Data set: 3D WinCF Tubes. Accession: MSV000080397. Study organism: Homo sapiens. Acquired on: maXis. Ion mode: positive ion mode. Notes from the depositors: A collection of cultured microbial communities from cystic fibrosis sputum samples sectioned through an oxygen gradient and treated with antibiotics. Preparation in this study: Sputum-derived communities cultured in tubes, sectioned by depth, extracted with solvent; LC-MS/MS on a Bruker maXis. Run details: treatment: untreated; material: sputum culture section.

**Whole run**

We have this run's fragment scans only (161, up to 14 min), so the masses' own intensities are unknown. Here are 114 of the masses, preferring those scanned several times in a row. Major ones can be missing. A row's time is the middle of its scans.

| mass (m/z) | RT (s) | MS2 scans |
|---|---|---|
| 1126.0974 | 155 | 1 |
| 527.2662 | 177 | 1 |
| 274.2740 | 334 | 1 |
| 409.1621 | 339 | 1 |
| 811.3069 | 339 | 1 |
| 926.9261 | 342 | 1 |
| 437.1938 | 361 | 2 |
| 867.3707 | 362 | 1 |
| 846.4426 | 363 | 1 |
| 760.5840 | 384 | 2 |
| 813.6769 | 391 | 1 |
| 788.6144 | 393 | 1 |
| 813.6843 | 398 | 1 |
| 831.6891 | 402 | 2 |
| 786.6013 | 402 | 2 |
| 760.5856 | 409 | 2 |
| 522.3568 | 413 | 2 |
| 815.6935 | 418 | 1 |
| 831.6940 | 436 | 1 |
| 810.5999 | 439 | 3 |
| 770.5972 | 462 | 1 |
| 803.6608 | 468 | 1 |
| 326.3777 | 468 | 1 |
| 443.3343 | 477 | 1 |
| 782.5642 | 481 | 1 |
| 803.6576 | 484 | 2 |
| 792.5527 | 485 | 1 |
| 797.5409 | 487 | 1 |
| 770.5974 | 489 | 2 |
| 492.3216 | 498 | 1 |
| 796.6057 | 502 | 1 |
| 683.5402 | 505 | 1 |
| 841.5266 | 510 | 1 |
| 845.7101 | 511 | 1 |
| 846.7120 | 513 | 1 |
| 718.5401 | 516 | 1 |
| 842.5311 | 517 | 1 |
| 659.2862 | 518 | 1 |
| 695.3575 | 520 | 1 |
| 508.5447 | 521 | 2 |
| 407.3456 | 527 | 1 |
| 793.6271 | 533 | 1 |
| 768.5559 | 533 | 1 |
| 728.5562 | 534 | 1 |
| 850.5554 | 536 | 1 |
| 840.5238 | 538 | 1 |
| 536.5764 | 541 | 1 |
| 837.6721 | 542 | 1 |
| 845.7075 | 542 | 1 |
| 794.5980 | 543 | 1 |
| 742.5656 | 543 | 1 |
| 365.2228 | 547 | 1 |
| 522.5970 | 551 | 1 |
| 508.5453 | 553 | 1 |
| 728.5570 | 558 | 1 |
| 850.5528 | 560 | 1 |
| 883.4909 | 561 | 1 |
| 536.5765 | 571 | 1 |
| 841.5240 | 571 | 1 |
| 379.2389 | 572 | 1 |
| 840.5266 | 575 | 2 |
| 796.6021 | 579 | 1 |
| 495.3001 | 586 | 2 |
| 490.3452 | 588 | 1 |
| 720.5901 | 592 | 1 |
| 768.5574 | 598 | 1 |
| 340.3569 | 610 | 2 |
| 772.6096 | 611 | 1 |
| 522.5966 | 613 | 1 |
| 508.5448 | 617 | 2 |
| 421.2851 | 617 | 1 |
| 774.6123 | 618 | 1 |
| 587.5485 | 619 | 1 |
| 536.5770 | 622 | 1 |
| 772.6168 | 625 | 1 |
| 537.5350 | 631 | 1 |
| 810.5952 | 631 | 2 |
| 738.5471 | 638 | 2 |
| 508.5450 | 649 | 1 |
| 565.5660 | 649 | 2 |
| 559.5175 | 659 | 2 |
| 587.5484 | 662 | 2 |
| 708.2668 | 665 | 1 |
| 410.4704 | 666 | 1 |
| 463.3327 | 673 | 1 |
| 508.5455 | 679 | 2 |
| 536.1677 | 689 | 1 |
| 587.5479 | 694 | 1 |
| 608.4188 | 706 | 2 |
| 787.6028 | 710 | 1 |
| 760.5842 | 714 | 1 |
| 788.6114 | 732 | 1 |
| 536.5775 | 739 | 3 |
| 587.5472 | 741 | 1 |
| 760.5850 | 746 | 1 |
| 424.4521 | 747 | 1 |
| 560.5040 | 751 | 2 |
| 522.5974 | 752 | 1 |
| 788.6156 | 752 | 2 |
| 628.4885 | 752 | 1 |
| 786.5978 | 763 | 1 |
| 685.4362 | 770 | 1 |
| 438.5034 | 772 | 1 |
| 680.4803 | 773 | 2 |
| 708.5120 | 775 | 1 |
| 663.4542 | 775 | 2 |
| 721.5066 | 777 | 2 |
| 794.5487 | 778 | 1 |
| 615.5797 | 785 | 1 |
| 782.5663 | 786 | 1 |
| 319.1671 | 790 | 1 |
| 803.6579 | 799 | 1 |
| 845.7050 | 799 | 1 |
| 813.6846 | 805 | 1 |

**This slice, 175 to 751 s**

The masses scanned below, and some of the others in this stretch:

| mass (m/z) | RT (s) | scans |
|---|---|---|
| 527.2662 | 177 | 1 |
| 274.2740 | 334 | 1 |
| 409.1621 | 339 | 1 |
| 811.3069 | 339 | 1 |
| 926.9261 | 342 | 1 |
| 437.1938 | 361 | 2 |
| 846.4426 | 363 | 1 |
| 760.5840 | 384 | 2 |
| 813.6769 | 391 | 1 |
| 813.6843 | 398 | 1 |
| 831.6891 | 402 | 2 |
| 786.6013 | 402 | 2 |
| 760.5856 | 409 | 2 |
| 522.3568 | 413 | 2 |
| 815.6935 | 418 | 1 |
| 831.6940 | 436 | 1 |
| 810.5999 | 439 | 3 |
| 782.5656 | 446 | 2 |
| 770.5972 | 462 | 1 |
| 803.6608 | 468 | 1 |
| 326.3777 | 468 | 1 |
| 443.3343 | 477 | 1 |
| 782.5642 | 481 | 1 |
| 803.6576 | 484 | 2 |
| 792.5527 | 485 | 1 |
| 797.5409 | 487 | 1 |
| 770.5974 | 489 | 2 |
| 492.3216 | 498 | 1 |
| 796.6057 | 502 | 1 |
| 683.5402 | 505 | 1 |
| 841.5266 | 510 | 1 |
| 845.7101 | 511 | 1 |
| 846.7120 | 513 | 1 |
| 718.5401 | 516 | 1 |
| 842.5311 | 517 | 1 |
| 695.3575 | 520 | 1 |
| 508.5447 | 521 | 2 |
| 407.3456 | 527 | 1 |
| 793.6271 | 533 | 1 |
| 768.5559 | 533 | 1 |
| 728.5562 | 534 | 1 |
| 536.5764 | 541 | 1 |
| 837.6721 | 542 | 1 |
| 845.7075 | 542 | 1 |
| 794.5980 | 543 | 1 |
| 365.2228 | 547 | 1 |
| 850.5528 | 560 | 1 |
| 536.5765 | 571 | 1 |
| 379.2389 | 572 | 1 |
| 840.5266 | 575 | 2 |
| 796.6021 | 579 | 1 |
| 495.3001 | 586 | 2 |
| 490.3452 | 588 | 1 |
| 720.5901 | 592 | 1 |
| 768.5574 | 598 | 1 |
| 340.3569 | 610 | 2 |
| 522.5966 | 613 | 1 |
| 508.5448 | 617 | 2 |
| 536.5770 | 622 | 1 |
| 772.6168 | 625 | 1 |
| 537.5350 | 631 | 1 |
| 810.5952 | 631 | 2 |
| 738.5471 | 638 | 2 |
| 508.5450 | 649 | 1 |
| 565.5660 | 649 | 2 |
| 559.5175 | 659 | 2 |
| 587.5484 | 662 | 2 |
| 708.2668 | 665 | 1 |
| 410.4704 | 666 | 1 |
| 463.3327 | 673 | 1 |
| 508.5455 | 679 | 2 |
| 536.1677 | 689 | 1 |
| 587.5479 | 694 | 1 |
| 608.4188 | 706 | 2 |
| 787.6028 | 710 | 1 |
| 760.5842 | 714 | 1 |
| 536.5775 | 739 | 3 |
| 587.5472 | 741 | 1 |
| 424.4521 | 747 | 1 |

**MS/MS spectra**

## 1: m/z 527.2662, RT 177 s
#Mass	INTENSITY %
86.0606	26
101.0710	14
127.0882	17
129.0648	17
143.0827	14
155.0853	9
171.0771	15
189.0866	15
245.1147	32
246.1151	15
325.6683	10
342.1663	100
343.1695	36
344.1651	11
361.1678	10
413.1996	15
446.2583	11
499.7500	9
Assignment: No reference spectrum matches. No confident formula. Small ions: 155.0853 C12H11+, 101.0710 C4H9N2O+, 86.0606 C4H8NO+.

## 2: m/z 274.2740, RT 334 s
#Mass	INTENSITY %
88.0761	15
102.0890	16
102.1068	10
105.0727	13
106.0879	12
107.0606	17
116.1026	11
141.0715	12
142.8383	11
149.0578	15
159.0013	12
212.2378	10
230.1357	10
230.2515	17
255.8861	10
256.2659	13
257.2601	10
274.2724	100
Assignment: Best ion formula, uncertain: C16H36NO2+. Much of the strong signal is not assigned to this ion.

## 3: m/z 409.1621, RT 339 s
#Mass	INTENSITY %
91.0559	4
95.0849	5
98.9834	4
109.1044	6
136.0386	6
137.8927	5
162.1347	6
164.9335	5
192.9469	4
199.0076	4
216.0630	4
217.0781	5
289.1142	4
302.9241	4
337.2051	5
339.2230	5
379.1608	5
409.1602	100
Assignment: Best ion formula, uncertain: C22H26NaO6+. A better scan would help confirm this.

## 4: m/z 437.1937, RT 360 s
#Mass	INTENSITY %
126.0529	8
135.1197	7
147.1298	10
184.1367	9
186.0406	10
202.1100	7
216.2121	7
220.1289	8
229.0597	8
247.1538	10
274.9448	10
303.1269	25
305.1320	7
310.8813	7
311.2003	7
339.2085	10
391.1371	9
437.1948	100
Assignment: Best ion formula, uncertain: C24H30NaO6+. A better scan would help confirm this.

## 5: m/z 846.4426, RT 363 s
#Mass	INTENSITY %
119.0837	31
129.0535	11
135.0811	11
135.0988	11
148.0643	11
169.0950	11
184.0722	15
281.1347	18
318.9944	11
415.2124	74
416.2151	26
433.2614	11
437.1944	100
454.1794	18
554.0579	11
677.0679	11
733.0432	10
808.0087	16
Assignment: Best ion formula, uncertain: C48H64NO12+. Another ion of the same compound would help confirm this.
Fragment ions: 119.0837 C9H11+; 129.0535 C6H9O3+; 135.0811 C9H11O+; 437.1944 C26H29O6+; 454.1794 C32H24NO2+

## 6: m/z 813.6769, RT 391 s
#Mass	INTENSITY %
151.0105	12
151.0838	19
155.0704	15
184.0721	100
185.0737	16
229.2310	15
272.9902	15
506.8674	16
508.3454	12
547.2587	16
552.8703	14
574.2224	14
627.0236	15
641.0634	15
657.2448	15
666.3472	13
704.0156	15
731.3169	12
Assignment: Best ion formula, uncertain: C47H94N2O6P+. A better scan would help confirm this. Much of the strong signal is not assigned to this ion.

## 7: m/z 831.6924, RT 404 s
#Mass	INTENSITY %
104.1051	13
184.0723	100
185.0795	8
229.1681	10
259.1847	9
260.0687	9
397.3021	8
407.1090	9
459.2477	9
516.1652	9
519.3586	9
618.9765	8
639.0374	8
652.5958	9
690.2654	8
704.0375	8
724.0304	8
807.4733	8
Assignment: Tentatively the lipid SM 42:0;O4 (C47H97N2O8P, [M+H-H2O]+).
Fragment ions: 185.0795 C9H13O4+; 229.1681 C15H21N2+

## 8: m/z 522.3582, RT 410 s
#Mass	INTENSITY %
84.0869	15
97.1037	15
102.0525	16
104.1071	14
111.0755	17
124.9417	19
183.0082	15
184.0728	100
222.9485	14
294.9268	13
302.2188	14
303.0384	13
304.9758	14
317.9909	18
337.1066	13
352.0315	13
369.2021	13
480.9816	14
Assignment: The ion is C26H53NO7P+. A better scan would help confirm this. Much of the strong signal is not assigned to this ion.

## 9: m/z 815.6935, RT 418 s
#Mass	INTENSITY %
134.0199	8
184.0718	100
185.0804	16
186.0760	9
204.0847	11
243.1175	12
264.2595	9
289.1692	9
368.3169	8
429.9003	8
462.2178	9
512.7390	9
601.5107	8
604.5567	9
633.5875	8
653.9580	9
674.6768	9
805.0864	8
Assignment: Best ion formula, uncertain: C47H96N2O6P+. A better scan would help confirm this.
Fragment ions: 674.6768 C45H88NO2+

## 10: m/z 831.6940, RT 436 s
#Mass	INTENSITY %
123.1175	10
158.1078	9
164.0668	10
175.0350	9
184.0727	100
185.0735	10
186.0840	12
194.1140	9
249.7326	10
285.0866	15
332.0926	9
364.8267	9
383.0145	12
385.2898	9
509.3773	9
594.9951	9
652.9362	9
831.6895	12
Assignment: Best ion formula, uncertain: C47H96N2O7P+.
Fragment ions: 123.1175 C9H15+; 385.2898 C29H37+; 831.6895 precursor

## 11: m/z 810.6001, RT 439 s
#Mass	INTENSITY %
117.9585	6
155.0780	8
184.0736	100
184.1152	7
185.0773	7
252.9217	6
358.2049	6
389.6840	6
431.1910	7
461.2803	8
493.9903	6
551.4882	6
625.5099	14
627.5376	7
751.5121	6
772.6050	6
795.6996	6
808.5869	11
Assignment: Likely the lipid PC 38:4 (C46H84NO8P, [M+H]+).
Fragment ions: 625.5099 C34H74O7P+; 627.5376 C41H71O4+

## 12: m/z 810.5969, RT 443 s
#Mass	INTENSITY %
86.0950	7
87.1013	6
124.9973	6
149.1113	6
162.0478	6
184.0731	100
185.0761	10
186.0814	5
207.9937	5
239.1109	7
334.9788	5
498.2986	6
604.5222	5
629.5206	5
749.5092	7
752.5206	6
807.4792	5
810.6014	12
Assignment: Likely the lipid PC 38:4 (C46H84NO8P, [M+H]+).
Fragment ions: 86.0950 C5H12N+; 498.2986 C26H45NO6P+; 752.5206 C42H75NO8P+; 810.6014 precursor

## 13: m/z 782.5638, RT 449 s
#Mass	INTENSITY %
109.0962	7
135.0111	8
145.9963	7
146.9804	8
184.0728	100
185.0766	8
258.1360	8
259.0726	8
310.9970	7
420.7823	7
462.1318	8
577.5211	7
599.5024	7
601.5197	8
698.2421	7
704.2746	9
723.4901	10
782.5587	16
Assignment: Best ion formula, uncertain: C42H82NNaO8P+. Likely class: Glycerophospholipids.
Fragment ions: 145.9963 C2H6NNaO3P+; 146.9804 C2H5NaO4P+; 723.4901 C39H73NaO8P+; 782.5587 precursor

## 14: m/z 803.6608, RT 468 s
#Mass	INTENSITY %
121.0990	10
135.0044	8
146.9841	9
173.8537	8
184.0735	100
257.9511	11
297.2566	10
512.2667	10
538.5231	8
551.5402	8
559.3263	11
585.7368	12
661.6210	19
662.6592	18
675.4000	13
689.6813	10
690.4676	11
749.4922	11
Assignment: Best ion formula, uncertain: C45H92N2O7P+.
Fragment ions: 146.9841 C4H4O4P+; 297.2566 C22H33+

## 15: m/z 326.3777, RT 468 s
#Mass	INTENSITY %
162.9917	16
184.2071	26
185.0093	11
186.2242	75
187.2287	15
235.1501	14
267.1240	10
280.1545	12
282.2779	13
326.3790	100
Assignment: Best ion formula, uncertain: C22H48N+. Much of the strong signal is not assigned to this ion.

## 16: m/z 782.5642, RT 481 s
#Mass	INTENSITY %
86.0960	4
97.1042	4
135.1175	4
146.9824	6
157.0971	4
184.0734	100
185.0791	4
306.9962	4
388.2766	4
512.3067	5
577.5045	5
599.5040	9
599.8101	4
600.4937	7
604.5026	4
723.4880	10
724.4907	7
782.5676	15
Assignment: Best ion formula, uncertain: C42H82NNaO8P+. Likely class: Glycerophospholipids.
Fragment ions: 86.0960 C5H12N+; 135.1175 C10H15+; 512.3067 C25H48NNaO6P+; 600.4937 C36H67NNaO4+; 723.4880 C39H73NaO8P+; 724.4907 C38H72NNaO8P+; 782.5676 precursor

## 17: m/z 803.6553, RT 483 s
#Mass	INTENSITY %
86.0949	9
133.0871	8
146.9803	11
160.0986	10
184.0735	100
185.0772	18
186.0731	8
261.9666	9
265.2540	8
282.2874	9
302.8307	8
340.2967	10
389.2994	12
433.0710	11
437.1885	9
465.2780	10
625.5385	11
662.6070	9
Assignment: Best ion formula, uncertain: C45H92N2O7P+.
Fragment ions: 86.0949 C5H12N+; 265.2540 C18H33O+; 340.2967 C24H38N+; 662.6070 C42H80NO4+

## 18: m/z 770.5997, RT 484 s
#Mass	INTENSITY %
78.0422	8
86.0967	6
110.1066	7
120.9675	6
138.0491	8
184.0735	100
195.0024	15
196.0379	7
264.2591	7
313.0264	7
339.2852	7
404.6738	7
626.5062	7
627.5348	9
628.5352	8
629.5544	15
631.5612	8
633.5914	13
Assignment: Tentatively the lipid PC O-36:3 (C44H84NO7P, [M+H]+).
Fragment ions: 86.0967 C5H12N+; 120.9675 C2H2O4P+; 339.2852 C21H39O3+; 626.5062 C33H73NO7P+; 627.5348 C41H71O4+; 628.5352 C37H75NO4P+; 633.5914 C38H82O4P+

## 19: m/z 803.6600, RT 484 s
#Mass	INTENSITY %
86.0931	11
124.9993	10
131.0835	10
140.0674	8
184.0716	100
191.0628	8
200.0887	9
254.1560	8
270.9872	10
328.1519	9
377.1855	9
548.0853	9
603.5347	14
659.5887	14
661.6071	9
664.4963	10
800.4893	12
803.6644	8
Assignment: Best ion formula, uncertain: C45H92N2O7P+.
Fragment ions: 124.9993 C2H6O4P+; 803.6644 precursor

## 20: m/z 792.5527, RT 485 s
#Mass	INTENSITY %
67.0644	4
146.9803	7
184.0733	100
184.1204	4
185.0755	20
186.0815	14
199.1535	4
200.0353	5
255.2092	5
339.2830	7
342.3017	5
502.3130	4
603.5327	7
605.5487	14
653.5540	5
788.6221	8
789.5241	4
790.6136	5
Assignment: Likely formula C45H78NO8P ([M+H]+, ion C45H79NO8P+). Likely class: Glycerophospholipids.
Fragment ions: 200.0353 C11H6NO3+; 255.2092 C19H27+; 342.3017 C20H40NO3+; 603.5327 C39H71O4+; 605.5487 C39H73O4+

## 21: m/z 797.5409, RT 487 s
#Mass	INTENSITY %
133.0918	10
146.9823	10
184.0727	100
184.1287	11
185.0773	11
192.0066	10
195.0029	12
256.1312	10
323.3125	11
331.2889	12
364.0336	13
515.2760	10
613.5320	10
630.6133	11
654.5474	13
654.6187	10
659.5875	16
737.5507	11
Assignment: Best ion formula, uncertain: C43H78N2O9P+.
Fragment ions: 146.9823 C4H4O4P+; 515.2760 C26H44O8P+; 654.5474 C42H72NO4+

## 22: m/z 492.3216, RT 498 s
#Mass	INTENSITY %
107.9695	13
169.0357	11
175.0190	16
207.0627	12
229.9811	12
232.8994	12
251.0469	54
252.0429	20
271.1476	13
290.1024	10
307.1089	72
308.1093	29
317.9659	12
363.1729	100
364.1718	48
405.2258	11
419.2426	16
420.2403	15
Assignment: Best ion formula, uncertain: C28H47NO4P+. Another ion of the same compound would help confirm this.
Fragment ions: 307.1089 C16H20O4P+; 363.1729 C20H28O4P+

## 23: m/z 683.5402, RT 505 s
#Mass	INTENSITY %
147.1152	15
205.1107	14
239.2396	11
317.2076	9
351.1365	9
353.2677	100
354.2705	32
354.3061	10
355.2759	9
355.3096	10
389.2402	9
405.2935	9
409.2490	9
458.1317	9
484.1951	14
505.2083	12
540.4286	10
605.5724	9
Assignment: The ion is C38H76NaO8+. A better scan would help confirm this.

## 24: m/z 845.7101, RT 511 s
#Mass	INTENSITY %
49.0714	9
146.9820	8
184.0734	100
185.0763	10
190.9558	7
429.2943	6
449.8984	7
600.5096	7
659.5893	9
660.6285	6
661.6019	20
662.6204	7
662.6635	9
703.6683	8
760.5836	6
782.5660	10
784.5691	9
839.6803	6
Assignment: Likely the lipid PC O-40:2 (C48H94NO7P, [M+NH4]+).
Fragment ions: 600.5096 C35H71NO4P+; 660.6285 C43H82NO3+

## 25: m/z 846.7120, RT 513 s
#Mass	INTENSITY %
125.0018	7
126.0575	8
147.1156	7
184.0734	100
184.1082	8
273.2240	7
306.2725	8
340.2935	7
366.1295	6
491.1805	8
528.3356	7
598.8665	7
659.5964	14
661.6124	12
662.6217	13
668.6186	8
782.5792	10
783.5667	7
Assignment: Tentatively the lipid PC O-40:2 (C48H94NO7P, [M+NH4]+). What was isolated is the M+1 isotope of that ion.

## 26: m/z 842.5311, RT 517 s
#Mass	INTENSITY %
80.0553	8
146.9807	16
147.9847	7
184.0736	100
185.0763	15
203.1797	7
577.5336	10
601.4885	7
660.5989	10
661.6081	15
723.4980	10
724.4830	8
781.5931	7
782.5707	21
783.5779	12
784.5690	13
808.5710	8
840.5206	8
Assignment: Best ion formula, uncertain: C48H77NO9P+. Likely class: Glycerophospholipids.
Fragment ions: 203.1797 C15H23+; 723.4980 C41H72O8P+

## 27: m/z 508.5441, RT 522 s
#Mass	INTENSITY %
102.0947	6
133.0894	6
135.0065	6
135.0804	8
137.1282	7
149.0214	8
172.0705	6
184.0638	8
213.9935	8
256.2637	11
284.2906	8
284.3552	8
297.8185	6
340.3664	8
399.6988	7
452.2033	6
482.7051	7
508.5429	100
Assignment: Best ion formula, uncertain: C34H70NO+. A better scan would help confirm this.

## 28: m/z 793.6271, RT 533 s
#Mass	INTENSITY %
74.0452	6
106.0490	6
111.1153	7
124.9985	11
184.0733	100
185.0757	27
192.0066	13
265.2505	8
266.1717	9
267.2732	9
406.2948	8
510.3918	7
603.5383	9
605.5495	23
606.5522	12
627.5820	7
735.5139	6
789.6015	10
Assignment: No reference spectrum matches. No confident formula. Small ions: 111.1153 C8H15+, 106.0490 C3H8NO3+.

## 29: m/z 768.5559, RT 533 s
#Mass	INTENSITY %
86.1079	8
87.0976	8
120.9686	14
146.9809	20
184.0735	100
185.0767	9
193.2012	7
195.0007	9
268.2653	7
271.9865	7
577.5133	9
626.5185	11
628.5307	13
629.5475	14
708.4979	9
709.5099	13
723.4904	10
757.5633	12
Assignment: Best ion formula, uncertain: C43H79NO8P+. Likely class: Glycerophospholipids.
Fragment ions: 120.9686 C2H2O4P+; 628.5307 C40H70NO4+; 629.5475 C41H73O4+; 708.4979 C40H71NO7P+; 709.5099 C41H74O7P+; 723.4904 C41H72O8P+

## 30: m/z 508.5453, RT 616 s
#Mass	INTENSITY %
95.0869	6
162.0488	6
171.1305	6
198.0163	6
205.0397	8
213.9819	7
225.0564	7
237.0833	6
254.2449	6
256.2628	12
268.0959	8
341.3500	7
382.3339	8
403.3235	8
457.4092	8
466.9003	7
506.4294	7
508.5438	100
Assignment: Best ion formula, uncertain: C34H70NO+.

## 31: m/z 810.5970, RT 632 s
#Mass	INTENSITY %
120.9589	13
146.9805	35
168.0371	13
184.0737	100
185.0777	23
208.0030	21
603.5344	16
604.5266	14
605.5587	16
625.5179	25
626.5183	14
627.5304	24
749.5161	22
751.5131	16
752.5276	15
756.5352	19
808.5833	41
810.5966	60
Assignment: Likely the lipid PC 38:4 (C46H84NO8P, [M+H]+).
Fragment ions: 603.5344 C39H71O4+; 604.5266 C38H70NO4+; 627.5304 C41H71O4+; 810.5966 precursor

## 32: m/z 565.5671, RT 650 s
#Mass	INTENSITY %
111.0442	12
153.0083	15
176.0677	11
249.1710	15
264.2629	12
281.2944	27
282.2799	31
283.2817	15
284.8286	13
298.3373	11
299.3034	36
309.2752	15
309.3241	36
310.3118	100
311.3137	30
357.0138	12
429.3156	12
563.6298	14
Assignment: Tentatively N-[2-(hexadecanoylamino)ethyl]octadecanamide, CCCCCCCCCCCCCCCCCC(=O)NCCNC(=O)CCCCCCCCCCCCCCC or a related isomer (C36H72N2O2, [M+H]+). A better scan would help confirm this.
Fragment ions: 111.0442 C6H7O2+; 281.2944 C18H37N2+; 282.2799 C18H36NO+; 299.3034 C18H39N2O+; 309.2752 C20H37O2+; 309.3241 C20H41N2+; 310.3118 C20H40NO+

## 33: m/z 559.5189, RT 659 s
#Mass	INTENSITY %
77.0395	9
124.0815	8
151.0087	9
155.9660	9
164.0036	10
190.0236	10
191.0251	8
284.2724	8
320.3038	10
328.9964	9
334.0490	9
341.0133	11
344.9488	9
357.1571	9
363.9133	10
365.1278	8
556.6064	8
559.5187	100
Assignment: Best ion formula, uncertain: C34H68N2NaO2+. Another ion of the same compound would help confirm this.

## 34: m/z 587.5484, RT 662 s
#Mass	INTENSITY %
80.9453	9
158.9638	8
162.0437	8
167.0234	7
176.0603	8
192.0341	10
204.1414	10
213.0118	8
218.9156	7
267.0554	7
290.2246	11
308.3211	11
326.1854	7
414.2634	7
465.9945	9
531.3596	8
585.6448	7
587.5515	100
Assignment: Best ion formula, uncertain: C36H72N2NaO2+. Another ion of the same compound would help confirm this.

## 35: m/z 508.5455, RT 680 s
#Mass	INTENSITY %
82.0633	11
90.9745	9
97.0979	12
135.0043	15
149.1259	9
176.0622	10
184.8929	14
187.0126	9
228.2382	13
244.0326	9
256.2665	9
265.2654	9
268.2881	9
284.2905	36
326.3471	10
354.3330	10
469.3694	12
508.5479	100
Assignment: Best ion formula, uncertain: C34H70NO+. A better scan would help confirm this. Much of the strong signal is not assigned to this ion.

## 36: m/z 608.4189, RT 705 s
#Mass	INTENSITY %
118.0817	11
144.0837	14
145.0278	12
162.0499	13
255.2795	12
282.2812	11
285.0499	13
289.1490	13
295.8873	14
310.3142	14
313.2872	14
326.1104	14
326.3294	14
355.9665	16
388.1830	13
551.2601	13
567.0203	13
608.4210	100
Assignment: Best ion formula, uncertain: C36H60NNaO3P+. Another ion of the same compound would help confirm this.

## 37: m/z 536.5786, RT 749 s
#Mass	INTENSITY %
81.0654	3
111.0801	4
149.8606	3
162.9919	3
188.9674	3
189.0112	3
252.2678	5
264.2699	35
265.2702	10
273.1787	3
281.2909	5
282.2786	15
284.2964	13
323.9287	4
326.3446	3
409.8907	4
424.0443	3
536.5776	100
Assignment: Best ion formula, uncertain: C36H74NO+. A better scan would help confirm this.
Chance of each structure for C36H73NO [M+H]+: N-octadecyloctadecanamide, CCCCCCCCCCCCCCCCCCNC(=O)CCCCCCCCCCCCCCCCC 0.28; 16-methyl-N-(16-methylheptadecyl)heptadecanamide, CC(C)CCCCCCCCCCCCCCCNC(=O)CCCCCCCCCCCCCCC(C)C 0.13; none of these 0.59
Fragment ions: 111.0801 C7H11O+; 252.2678 C17H34N+; 264.2699 C18H34N+; 282.2786 C18H36NO+; 536.5776 precursor

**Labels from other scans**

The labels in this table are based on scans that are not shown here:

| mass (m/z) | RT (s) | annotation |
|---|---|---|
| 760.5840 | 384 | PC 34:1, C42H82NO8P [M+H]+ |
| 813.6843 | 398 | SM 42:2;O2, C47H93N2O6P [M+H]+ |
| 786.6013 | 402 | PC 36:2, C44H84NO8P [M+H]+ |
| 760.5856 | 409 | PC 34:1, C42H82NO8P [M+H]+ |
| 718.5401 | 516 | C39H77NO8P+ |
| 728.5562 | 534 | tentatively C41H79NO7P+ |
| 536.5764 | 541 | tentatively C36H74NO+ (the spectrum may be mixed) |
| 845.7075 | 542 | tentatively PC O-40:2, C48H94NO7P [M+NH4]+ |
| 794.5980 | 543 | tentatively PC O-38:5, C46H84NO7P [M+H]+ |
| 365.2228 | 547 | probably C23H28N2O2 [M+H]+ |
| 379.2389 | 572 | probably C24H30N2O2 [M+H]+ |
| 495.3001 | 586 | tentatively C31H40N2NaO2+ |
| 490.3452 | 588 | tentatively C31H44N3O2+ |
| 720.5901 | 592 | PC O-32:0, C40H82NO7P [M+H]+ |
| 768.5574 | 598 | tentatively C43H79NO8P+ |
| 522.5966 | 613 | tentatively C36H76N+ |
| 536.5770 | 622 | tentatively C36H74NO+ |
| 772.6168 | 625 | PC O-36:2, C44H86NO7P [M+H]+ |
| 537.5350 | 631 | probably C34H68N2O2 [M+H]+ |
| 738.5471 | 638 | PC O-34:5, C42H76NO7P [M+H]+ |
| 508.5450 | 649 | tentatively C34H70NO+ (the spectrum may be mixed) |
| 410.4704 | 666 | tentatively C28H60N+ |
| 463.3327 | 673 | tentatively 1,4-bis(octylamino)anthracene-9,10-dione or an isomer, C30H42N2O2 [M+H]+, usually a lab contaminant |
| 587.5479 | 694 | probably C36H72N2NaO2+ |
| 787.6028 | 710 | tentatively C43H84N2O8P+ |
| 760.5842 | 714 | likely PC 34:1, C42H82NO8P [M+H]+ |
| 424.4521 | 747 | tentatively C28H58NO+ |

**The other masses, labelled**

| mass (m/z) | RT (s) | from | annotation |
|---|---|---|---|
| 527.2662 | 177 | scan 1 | unknown |
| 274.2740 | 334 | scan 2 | tentatively C16H36NO2+ (the spectrum may be mixed) |
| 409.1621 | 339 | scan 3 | tentatively C22H26NaO6+ |
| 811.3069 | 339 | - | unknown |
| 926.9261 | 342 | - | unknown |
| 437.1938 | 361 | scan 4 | tentatively C24H30NaO6+ |
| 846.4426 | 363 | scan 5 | tentatively C48H64NO12+ |
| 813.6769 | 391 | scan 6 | tentatively C47H94N2O6P+ (the spectrum may be mixed) |
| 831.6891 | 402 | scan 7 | tentatively SM 42:0;O4, C47H97N2O8P [M+H-H2O]+ |
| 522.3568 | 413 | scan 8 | probably C26H53NO7P+ (the spectrum may be mixed) |
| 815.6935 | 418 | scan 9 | tentatively C47H96N2O6P+ |
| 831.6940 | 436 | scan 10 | tentatively C47H96N2O7P+ |
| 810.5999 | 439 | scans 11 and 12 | likely PC 38:4, C46H84NO8P [M+H]+ |
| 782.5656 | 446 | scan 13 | tentatively C42H82NNaO8P+ |
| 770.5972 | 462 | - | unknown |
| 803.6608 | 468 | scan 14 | tentatively C45H92N2O7P+ |
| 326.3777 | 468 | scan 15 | tentatively C22H48N+ (the spectrum may be mixed) |
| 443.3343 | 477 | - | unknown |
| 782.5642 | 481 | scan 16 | tentatively C42H82NNaO8P+ |
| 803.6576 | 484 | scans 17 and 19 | tentatively C45H92N2O7P+ |
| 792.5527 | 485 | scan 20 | probably C45H78NO8P [M+H]+ |
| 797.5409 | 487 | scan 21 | tentatively C43H78N2O9P+ |
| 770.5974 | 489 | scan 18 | tentatively PC O-36:3, C44H84NO7P [M+H]+ |
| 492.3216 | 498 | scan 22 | tentatively C28H47NO4P+ |
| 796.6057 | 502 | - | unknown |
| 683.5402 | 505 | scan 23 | probably C38H76NaO8+ |
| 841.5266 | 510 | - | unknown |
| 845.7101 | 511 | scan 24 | likely PC O-40:2, C48H94NO7P [M+NH4]+ |
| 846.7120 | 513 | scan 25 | perhaps an isotope peak of C48H98N2O7P+ |
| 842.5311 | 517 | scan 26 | tentatively C48H77NO9P+ |
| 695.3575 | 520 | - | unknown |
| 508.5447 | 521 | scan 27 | tentatively C34H70NO+ |
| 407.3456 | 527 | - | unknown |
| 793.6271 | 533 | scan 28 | unknown |
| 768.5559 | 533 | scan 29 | tentatively C43H79NO8P+ |
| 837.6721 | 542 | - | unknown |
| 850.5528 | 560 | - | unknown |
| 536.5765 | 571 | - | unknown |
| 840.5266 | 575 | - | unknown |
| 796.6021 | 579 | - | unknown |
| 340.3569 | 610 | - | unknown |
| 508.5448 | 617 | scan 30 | tentatively C34H70NO+ |
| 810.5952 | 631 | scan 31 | likely PC 38:4, C46H84NO8P [M+H]+ |
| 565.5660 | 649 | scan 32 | tentatively N-[2-(hexadecanoylamino)ethyl]octadecanamide or an isomer, C36H72N2O2 [M+H]+, usually a lab contaminant |
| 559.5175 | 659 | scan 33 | tentatively C34H68N2NaO2+ |
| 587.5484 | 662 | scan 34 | tentatively C36H72N2NaO2+ |
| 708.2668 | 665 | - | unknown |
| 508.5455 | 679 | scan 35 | tentatively C34H70NO+ (the spectrum may be mixed) |
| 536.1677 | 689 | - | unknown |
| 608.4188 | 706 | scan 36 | tentatively C36H60NNaO3P+ |
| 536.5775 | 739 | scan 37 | tentatively C36H74NO+ |
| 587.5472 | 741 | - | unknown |